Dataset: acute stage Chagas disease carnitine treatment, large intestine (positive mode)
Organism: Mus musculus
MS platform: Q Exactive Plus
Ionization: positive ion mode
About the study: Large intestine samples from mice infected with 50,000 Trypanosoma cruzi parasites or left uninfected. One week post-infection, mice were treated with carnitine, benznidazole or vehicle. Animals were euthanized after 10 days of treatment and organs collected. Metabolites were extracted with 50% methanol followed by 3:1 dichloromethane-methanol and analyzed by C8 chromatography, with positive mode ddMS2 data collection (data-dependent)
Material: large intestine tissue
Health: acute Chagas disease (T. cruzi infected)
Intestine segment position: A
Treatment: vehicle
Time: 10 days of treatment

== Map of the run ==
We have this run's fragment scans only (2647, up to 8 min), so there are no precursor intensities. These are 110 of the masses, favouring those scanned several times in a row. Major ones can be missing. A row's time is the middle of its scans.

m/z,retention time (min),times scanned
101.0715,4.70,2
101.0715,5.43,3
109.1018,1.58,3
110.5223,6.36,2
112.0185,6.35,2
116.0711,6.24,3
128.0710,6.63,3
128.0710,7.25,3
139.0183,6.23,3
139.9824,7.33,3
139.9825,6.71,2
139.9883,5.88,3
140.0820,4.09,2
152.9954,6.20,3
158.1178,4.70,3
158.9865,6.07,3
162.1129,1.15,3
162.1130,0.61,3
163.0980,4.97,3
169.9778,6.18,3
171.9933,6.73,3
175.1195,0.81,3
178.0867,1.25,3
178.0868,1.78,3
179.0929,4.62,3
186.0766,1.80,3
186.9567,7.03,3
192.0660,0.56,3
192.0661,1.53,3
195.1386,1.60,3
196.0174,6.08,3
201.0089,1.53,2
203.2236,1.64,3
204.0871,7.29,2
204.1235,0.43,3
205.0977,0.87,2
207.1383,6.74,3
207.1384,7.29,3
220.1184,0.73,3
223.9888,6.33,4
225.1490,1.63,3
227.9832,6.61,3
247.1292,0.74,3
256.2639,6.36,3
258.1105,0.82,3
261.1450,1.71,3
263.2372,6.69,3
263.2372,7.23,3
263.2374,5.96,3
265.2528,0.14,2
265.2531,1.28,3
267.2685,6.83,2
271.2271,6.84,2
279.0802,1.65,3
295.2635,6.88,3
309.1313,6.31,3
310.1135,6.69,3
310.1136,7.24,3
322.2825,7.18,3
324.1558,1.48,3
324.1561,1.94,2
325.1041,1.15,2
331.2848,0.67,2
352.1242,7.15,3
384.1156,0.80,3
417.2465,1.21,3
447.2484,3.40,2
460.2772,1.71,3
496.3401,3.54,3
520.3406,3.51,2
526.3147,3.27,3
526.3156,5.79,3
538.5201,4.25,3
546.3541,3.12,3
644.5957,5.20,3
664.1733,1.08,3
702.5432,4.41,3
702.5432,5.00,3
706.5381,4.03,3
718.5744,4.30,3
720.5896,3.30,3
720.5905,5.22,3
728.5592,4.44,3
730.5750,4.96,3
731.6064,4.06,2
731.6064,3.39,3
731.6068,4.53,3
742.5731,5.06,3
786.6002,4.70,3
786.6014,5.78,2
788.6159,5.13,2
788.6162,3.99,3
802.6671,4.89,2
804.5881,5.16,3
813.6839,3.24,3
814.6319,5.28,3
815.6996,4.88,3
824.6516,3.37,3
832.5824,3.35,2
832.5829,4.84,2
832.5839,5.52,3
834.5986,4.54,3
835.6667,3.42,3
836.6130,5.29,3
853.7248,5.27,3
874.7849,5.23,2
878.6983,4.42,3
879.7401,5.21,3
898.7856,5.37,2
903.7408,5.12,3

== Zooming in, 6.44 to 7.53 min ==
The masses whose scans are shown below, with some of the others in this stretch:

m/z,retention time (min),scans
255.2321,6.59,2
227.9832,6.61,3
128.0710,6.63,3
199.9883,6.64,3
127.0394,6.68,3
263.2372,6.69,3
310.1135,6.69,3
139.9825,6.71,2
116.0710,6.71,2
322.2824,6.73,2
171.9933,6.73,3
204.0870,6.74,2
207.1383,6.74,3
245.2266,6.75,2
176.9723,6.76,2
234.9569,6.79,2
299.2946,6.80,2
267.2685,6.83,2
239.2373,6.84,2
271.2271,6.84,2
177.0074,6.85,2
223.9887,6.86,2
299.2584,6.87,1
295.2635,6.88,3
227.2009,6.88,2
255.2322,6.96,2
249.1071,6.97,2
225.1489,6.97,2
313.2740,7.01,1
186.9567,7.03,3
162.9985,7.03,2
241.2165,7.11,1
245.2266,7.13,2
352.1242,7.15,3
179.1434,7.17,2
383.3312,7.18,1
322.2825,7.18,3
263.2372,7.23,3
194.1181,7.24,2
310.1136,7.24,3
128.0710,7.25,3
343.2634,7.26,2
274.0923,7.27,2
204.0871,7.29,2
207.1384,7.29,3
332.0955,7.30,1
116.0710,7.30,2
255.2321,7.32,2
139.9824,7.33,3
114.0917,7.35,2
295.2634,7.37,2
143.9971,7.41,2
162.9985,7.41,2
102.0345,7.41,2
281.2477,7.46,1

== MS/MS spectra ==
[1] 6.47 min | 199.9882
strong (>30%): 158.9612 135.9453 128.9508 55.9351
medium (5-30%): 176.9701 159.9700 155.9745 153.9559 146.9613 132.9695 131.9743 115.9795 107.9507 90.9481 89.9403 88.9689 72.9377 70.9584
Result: Likely inorganic or metal-containing ion. Confidence 0.80.

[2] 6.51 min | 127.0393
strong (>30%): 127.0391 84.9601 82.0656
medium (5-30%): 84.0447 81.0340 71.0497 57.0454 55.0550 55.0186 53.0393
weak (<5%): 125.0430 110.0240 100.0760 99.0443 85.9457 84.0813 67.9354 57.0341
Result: Composition C6H7O3+; not identified further. Another ion of the same compound would help confirm this.

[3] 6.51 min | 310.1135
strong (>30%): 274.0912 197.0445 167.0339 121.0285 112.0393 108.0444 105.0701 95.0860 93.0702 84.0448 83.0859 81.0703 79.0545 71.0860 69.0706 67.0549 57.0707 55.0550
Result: Composition C11H20NO9+; not identified further. Confidence 0.99. Likely class: Organooxygen compounds.
Annotated peaks:
55.0550 = C4H7+
57.0707 = C4H9+
67.0549 = C5H7+
69.0706 = C5H9+
71.0860 = C5H11+
79.0545 = C6H7+
81.0703 = C6H9+
83.0859 = C6H11+
84.0448 = C4H6NO+
93.0702 = C7H9+
95.0860 = C7H11+
105.0701 = C8H9+
108.0444 = C6H6NO+
112.0393 = C5H6NO2+
121.0285 = C7H5O2+
167.0339 = C8H7O4+
197.0445 = C9H9O5+

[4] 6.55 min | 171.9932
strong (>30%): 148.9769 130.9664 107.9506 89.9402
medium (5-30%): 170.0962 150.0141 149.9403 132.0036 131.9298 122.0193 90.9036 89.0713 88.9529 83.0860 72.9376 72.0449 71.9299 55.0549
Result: Likely inorganic or metal-containing ion. Confidence 0.80.

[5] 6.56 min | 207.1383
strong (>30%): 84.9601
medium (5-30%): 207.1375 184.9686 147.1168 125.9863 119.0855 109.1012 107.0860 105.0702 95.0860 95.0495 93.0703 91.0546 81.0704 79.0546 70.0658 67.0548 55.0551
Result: Neutral losses: C2H4O2 to 147.1168. Small ions: 147.1168 C11H15+, 119.0855 C9H11+, 109.1012 C8H13+, 107.0860 C8H11+, 105.0702 C8H9+, 95.0860 C7H11+, 95.0495 C6H7O+, 93.0703 C7H9+, 91.0546 C7H7+, 81.0704 C6H9+, 79.0546 C6H7+, 70.0658 C4H8N+, 67.0548 C5H7+, 55.0551 C4H7+. Often a marker: 91.0546 (benzyl or tropylium), 70.0658 (proline immonium); isomers are possible.

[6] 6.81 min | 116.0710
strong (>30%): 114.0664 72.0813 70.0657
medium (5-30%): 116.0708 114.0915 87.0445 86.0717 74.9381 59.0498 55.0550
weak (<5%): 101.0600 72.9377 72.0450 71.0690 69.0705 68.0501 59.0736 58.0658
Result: Ion C5H10NO2+, likely [M+H]+ of C5H9NO2; structure open. Confidence 0.95.
Ranked candidates for C5H9NO2 [M+H]+:
Proline, O=C(O)C1CCCN1 0.48
2-imino-3-methylbutanoic acid, CC(C)C(=N)C(=O)O 0.04
2-(prop-1-enylamino)acetic acid, CC=CNCC(=O)O 0.03
not listed 0.45
Annotated peaks:
55.0550 = C4H7+
59.0498 = C3H7O+
70.0657 = C4H8N+
72.0813 = C4H10N+
87.0445 = C4H7O2+
116.0708 = precursor

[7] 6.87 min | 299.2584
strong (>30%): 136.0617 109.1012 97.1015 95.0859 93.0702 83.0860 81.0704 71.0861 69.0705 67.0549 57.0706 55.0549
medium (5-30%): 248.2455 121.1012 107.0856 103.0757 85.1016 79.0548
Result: Composition C18H35O3+; not identified further. Confidence 1.00.
Annotated peaks:
55.0549 = C4H7+
57.0706 = C4H9+
67.0549 = C5H7+
69.0705 = C5H9+
71.0861 = C5H11+
79.0548 = C6H7+
81.0704 = C6H9+
83.0860 = C6H11+
85.1016 = C6H13+
93.0702 = C7H9+
95.0859 = C7H11+
97.1015 = C7H13+
103.0757 = C5H11O2+
107.0856 = C8H11+
109.1012 = C8H13+
121.1012 = C9H13+

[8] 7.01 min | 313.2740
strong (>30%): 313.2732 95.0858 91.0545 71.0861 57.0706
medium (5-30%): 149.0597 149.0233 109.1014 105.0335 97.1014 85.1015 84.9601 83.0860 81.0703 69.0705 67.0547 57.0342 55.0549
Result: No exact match. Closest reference: MG 12:0 ([M+H-H2O]+ 257.2111), shifted by +56.0626 (+C4H8). That gives C19H37O3+. The link is tentative.
Annotated peaks:
55.0549 = C4H7+
57.0342 = C3H5O+
57.0706 = C4H9+
67.0547 = C5H7+
69.0705 = C5H9+
71.0861 = C5H11+
81.0703 = C6H9+
83.0860 = C6H11+
85.1015 = C6H13+
91.0545 = C7H7+
95.0858 = C7H11+
97.1014 = C7H13+
109.1014 = C8H13+
313.2732 = precursor

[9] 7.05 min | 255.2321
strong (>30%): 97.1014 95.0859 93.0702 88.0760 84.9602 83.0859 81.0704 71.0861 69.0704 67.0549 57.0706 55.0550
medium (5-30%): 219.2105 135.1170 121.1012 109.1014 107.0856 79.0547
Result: Composition C16H31O2+; not identified further. Confidence 1.00. Likely class: Fatty Acyls.
Annotated peaks:
55.0550 = C4H7+
57.0706 = C4H9+
67.0549 = C5H7+
69.0704 = C5H9+
71.0861 = C5H11+
79.0547 = C6H7+
81.0704 = C6H9+
83.0859 = C6H11+
93.0702 = C7H9+
95.0859 = C7H11+
97.1014 = C7H13+
107.0856 = C8H11+
109.1014 = C8H13+
121.1012 = C9H13+
135.1170 = C10H15+
219.2105 = C16H27+

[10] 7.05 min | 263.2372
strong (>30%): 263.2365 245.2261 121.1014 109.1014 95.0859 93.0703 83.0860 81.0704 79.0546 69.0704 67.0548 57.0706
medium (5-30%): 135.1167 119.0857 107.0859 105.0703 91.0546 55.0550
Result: Composition C18H31O+; not identified further. Confidence 1.00. Likely class: Fatty Acyls.
Annotated peaks:
55.0550 = C4H7+
57.0706 = C4H9+
67.0548 = C5H7+
69.0704 = C5H9+
79.0546 = C6H7+
81.0704 = C6H9+
83.0860 = C6H11+
91.0546 = C7H7+
93.0703 = C7H9+
95.0859 = C7H11+
105.0703 = C8H9+
107.0859 = C8H11+
109.1014 = C8H13+
119.0857 = C9H11+
121.1014 = C9H13+
135.1167 = C10H15+
245.2261 = C18H29+
263.2365 = precursor

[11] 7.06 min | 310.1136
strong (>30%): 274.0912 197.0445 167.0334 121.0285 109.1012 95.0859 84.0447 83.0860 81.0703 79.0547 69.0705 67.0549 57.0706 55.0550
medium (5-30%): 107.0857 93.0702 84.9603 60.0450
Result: Ion C11H20NO9+, likely [M+H]+ of C11H19NO9; structure open. Confidence 0.95.
Annotated peaks:
55.0550 = C4H7+
57.0706 = C4H9+
60.0450 = C2H6NO+
67.0549 = C5H7+
69.0705 = C5H9+
79.0547 = C6H7+
81.0703 = C6H9+
83.0860 = C6H11+
84.0447 = C4H6NO+
93.0702 = C7H9+
95.0859 = C7H11+
107.0857 = C8H11+
109.1012 = C8H13+
121.0285 = C7H5O2+
167.0334 = C8H7O4+
197.0445 = C9H9O5+

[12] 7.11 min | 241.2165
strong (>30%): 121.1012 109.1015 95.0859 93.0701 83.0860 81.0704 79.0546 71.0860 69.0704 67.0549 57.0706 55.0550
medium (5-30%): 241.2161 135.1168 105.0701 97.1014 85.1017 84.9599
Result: Ion C15H29O2+, likely [M+H]+ of C15H28O2; structure open. Confidence 0.95.
Annotated peaks:
55.0550 = C4H7+
57.0706 = C4H9+
67.0549 = C5H7+
69.0704 = C5H9+
71.0860 = C5H11+
79.0546 = C6H7+
81.0704 = C6H9+
83.0860 = C6H11+
85.1017 = C6H13+
93.0701 = C7H9+
95.0859 = C7H11+
97.1014 = C7H13+
105.0701 = C8H9+
109.1015 = C8H13+
121.1012 = C9H13+
241.2161 = precursor

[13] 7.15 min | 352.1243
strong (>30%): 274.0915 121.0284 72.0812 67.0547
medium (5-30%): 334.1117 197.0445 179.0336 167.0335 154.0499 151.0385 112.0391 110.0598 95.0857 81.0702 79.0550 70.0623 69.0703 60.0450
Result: Ion C13H22NO10+, likely [M+H]+ of C13H21NO10; structure open. Confidence 0.97. Likely class: Organooxygen compounds.
Ranked candidates for C13H21NO10 [M+H]+:
N-Acetyl-9-O-acetylneuraminic acid, CC(=O)NC1C(O)CC(O)(C(=O)O)OC1C(O)C(O)COC(C)=O 0.12
CC(=O)NC1C(OC(C)=O)CC(O)(C(=O)O)OC1C(O)C(O)CO 0.10
7-O-Acetyl-N-acetylneuraminic acid, CC(=O)NC1C(O)CC(O)(C(=O)O)OC1C(OC(C)=O)C(O)CO 0.04
CC(=O)NC1C(O)CC(OC(C)=O)(C(=O)O)OC1C(O)C(O)CO 0.03
not listed 0.71
Annotated peaks:
60.0450 = C2H6NO+
67.0547 = C5H7+
69.0703 = C5H9+
72.0812 = C4H10N+
79.0550 = C6H7+
81.0702 = C6H9+
95.0857 = C7H11+
110.0598 = C6H8NO+
112.0391 = C5H6NO2+
121.0284 = C7H5O2+
151.0385 = C8H7O3+
154.0499 = C7H8NO3+
167.0335 = C8H7O4+
179.0336 = C9H7O4+
274.0915 = C11H16NO7+

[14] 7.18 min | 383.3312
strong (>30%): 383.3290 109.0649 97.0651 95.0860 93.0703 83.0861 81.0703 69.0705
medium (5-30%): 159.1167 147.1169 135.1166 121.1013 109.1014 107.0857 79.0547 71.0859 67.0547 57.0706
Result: Level 3: related to the [M+H-H2O]+ ion of 4beta-hydroxy-cholesterol (LMST01010014), CC(C)CCCC(C)C1CCC2C3CC=C4C(O)C(O)CCC4(C)C3CCC12C, with -H2 (-2.0157 Da). Ion formula C27H43O+. Treat the relationship as a lead only.
Annotated peaks:
57.0706 = C4H9+
67.0547 = C5H7+
69.0705 = C5H9+
71.0859 = C5H11+
79.0547 = C6H7+
81.0703 = C6H9+
83.0861 = C6H11+
93.0703 = C7H9+
95.0860 = C7H11+
97.0651 = C6H9O+
107.0857 = C8H11+
109.0649 = C7H9O+
109.1014 = C8H13+
121.1013 = C9H13+
135.1166 = C10H15+
147.1169 = C11H15+
159.1167 = C12H15+
383.3290 = precursor

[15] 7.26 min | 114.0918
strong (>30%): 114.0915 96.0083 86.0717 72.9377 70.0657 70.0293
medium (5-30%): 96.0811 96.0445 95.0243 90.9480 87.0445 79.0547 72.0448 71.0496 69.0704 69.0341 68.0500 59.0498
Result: Composition C6H12NO+; not identified further. Possibly formed in the source. Confidence 0.92.
Annotated peaks:
59.0498 = C3H7O+
68.0500 = C4H6N+
69.0341 = C4H5O+
69.0704 = C5H9+
70.0293 = C3H4NO+
70.0657 = C4H8N+
71.0496 = C4H7O+
72.0448 = C3H6NO+
79.0547 = C6H7+
96.0811 = C6H10N+
114.0915 = precursor

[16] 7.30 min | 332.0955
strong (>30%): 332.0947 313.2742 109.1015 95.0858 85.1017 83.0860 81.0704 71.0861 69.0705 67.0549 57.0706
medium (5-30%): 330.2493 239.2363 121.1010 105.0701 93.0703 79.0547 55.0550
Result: This mass peaks at the same time as that of scan 11, and the two masses fit one molecule, C11H19NO9, as [M+H]+ there and [M+Na]+ here. [M+Na]+ of C11H19NO9; best candidate, uncertain: N-acetylneuraminate, CC(=O)NC1C(O)CC(O)(C(=O)O)OC1C(O)C(O)CO. Another ion of the same compound would help confirm this. Confidence 0.55.
Annotated peaks:
55.0550 = C4H7+
57.0706 = C4H9+
67.0549 = C5H7+
69.0705 = C5H9+
71.0861 = C5H11+
79.0547 = C6H7+
81.0704 = C6H9+
83.0860 = C6H11+
85.1017 = C6H13+
93.0703 = C7H9+
95.0858 = C7H11+
105.0701 = C8H9+
109.1015 = C8H13+
121.1010 = C9H13+
332.0947 = precursor

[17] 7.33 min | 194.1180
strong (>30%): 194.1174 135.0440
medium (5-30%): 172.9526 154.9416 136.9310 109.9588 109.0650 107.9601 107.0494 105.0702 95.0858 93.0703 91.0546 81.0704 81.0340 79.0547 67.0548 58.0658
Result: Composition C11H16NO2+; not identified further. Confidence 0.99.
Ranked candidates for C11H16NO2 [M]+:
(4-carboxyphenyl)methyl-trimethylazanium, C[N+](C)(C)Cc1ccc(C(=O)O)cc1 0.20
not listed 0.80
Annotated peaks:
58.0658 = C3H8N+
67.0548 = C5H7+
79.0547 = C6H7+
81.0340 = C5H5O+
81.0704 = C6H9+
91.0546 = C7H7+
93.0703 = C7H9+
95.0858 = C7H11+
105.0702 = C8H9+
107.0494 = C7H7O+
109.0650 = C7H9O+
135.0440 = C8H7O2+
194.1174 = precursor

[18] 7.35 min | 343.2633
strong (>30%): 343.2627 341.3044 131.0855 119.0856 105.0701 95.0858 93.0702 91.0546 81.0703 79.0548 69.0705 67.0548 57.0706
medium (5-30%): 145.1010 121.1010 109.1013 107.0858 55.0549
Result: Composition C23H35O2+; not identified further. Confidence 1.00.
Annotated peaks:
55.0549 = C4H7+
57.0706 = C4H9+
67.0548 = C5H7+
69.0705 = C5H9+
79.0548 = C6H7+
81.0703 = C6H9+
91.0546 = C7H7+
93.0702 = C7H9+
95.0858 = C7H11+
105.0701 = C8H9+
107.0858 = C8H11+
109.1013 = C8H13+
119.0856 = C9H11+
121.1010 = C9H13+
131.0855 = C10H11+
145.1010 = C11H13+
343.2627 = precursor

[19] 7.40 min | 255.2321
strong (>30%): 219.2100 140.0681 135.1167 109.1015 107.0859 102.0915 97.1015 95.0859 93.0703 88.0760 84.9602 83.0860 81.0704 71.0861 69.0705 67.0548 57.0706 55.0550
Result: Composition C16H31O2+; not identified further. Confidence 1.00. Likely class: Fatty Acyls.
Annotated peaks:
55.0550 = C4H7+
57.0706 = C4H9+
67.0548 = C5H7+
69.0705 = C5H9+
71.0861 = C5H11+
81.0704 = C6H9+
83.0860 = C6H11+
93.0703 = C7H9+
95.0859 = C7H11+
97.1015 = C7H13+
107.0859 = C8H11+
109.1015 = C8H13+
135.1167 = C10H15+

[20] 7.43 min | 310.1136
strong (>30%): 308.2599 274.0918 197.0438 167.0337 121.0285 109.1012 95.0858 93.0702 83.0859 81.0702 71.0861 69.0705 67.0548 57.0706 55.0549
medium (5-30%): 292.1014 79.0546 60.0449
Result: Appears at about the same time as scan 16, and together they fit one molecule, C11H19NO9, as [M+Na]+ there and [M+H]+ here. The ion is then C11H20NO9+.
Annotated peaks:
55.0549 = C4H7+
57.0706 = C4H9+
60.0449 = C2H6NO+
67.0548 = C5H7+
69.0705 = C5H9+
71.0861 = C5H11+
79.0546 = C6H7+
81.0702 = C6H9+
83.0859 = C6H11+
93.0702 = C7H9+
95.0858 = C7H11+
109.1012 = C8H13+
121.0285 = C7H5O2+
167.0337 = C8H7O4+
274.0918 = C11H16NO7+

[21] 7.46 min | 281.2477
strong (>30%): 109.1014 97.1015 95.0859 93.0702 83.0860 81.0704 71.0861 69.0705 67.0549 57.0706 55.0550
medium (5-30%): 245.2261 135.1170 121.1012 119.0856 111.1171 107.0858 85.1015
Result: Composition C18H33O2+; not identified further. Confidence 1.00. Likely class: Fatty Acyls.
Annotated peaks:
55.0550 = C4H7+
57.0706 = C4H9+
67.0549 = C5H7+
69.0705 = C5H9+
71.0861 = C5H11+
81.0704 = C6H9+
83.0860 = C6H11+
85.1015 = C6H13+
93.0702 = C7H9+
95.0859 = C7H11+
97.1015 = C7H13+
107.0858 = C8H11+
109.1014 = C8H13+
111.1171 = C8H15+
119.0856 = C9H11+
121.1012 = C9H13+
135.1170 = C10H15+
245.2261 = C18H29+

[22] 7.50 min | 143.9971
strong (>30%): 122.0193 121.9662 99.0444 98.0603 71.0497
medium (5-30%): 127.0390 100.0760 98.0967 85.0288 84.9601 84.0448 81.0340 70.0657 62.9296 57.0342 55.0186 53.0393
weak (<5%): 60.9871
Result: Likely inorganic or metal-containing ion. A better scan would help confirm this. Confidence 0.78.

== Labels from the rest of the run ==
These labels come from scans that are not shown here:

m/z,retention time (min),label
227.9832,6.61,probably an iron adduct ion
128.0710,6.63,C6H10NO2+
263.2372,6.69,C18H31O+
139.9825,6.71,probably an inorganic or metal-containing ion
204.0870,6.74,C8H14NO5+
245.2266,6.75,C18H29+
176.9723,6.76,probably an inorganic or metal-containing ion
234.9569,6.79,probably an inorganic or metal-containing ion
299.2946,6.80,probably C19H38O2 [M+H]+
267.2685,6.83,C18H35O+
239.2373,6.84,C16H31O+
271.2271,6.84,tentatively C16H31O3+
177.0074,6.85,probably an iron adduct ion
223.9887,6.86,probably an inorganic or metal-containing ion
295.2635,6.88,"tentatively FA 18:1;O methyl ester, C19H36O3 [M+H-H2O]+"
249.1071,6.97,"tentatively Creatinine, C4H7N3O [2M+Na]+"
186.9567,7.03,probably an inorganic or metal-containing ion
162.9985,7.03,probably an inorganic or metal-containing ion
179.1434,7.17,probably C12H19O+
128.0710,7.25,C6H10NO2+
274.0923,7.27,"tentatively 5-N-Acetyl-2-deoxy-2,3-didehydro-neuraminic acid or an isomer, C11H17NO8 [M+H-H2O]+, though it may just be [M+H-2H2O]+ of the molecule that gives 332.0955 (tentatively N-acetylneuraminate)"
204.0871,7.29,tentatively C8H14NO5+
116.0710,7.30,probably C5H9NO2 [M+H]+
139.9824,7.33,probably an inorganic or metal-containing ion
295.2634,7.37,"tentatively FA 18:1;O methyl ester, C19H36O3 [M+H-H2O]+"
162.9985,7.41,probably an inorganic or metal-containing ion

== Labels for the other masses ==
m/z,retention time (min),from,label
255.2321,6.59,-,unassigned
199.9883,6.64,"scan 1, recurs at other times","probably an inorganic or metal-containing ion (perhaps background, or a peak's tail)"
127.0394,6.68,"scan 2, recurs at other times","probably C6H7O3+ (perhaps background, or a peak's tail)"
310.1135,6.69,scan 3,C11H20NO9+
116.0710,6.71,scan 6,probably C5H9NO2 [M+H]+
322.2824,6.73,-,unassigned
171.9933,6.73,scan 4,probably an inorganic or metal-containing ion
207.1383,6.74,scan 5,unassigned
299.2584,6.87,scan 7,C18H35O3+
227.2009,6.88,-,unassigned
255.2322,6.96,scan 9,C16H31O2+
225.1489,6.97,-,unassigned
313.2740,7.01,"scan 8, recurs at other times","C19H37O3+ (perhaps background, or a peak's tail)"
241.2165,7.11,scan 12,probably C15H28O2 [M+H]+
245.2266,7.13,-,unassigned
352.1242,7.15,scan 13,probably C13H21NO10 [M+H]+
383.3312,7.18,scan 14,C27H43O+
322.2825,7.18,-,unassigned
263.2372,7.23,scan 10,C18H31O+
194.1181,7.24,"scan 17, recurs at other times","C11H16NO2+ (perhaps background, or a peak's tail)"
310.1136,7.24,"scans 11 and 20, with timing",probably [M+H]+ of the molecule that gives 332.0955 (tentatively N-acetylneuraminate)
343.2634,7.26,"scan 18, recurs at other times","C23H35O2+ (perhaps background, or a peak's tail)"
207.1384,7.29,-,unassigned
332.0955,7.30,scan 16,"tentatively N-acetylneuraminate, C11H19NO9 [M+Na]+"
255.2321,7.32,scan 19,C16H31O2+
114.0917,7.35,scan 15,C6H12NO+
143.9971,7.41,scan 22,probably an inorganic or metal-containing ion
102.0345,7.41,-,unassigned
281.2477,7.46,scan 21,C18H33O2+

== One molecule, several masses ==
- At 7.30 min, 2 masses probably come from one molecule, tentatively N-acetylneuraminate (C11H19NO9): 332.0955 [M+Na]+ and 310.1136 [M+H]+.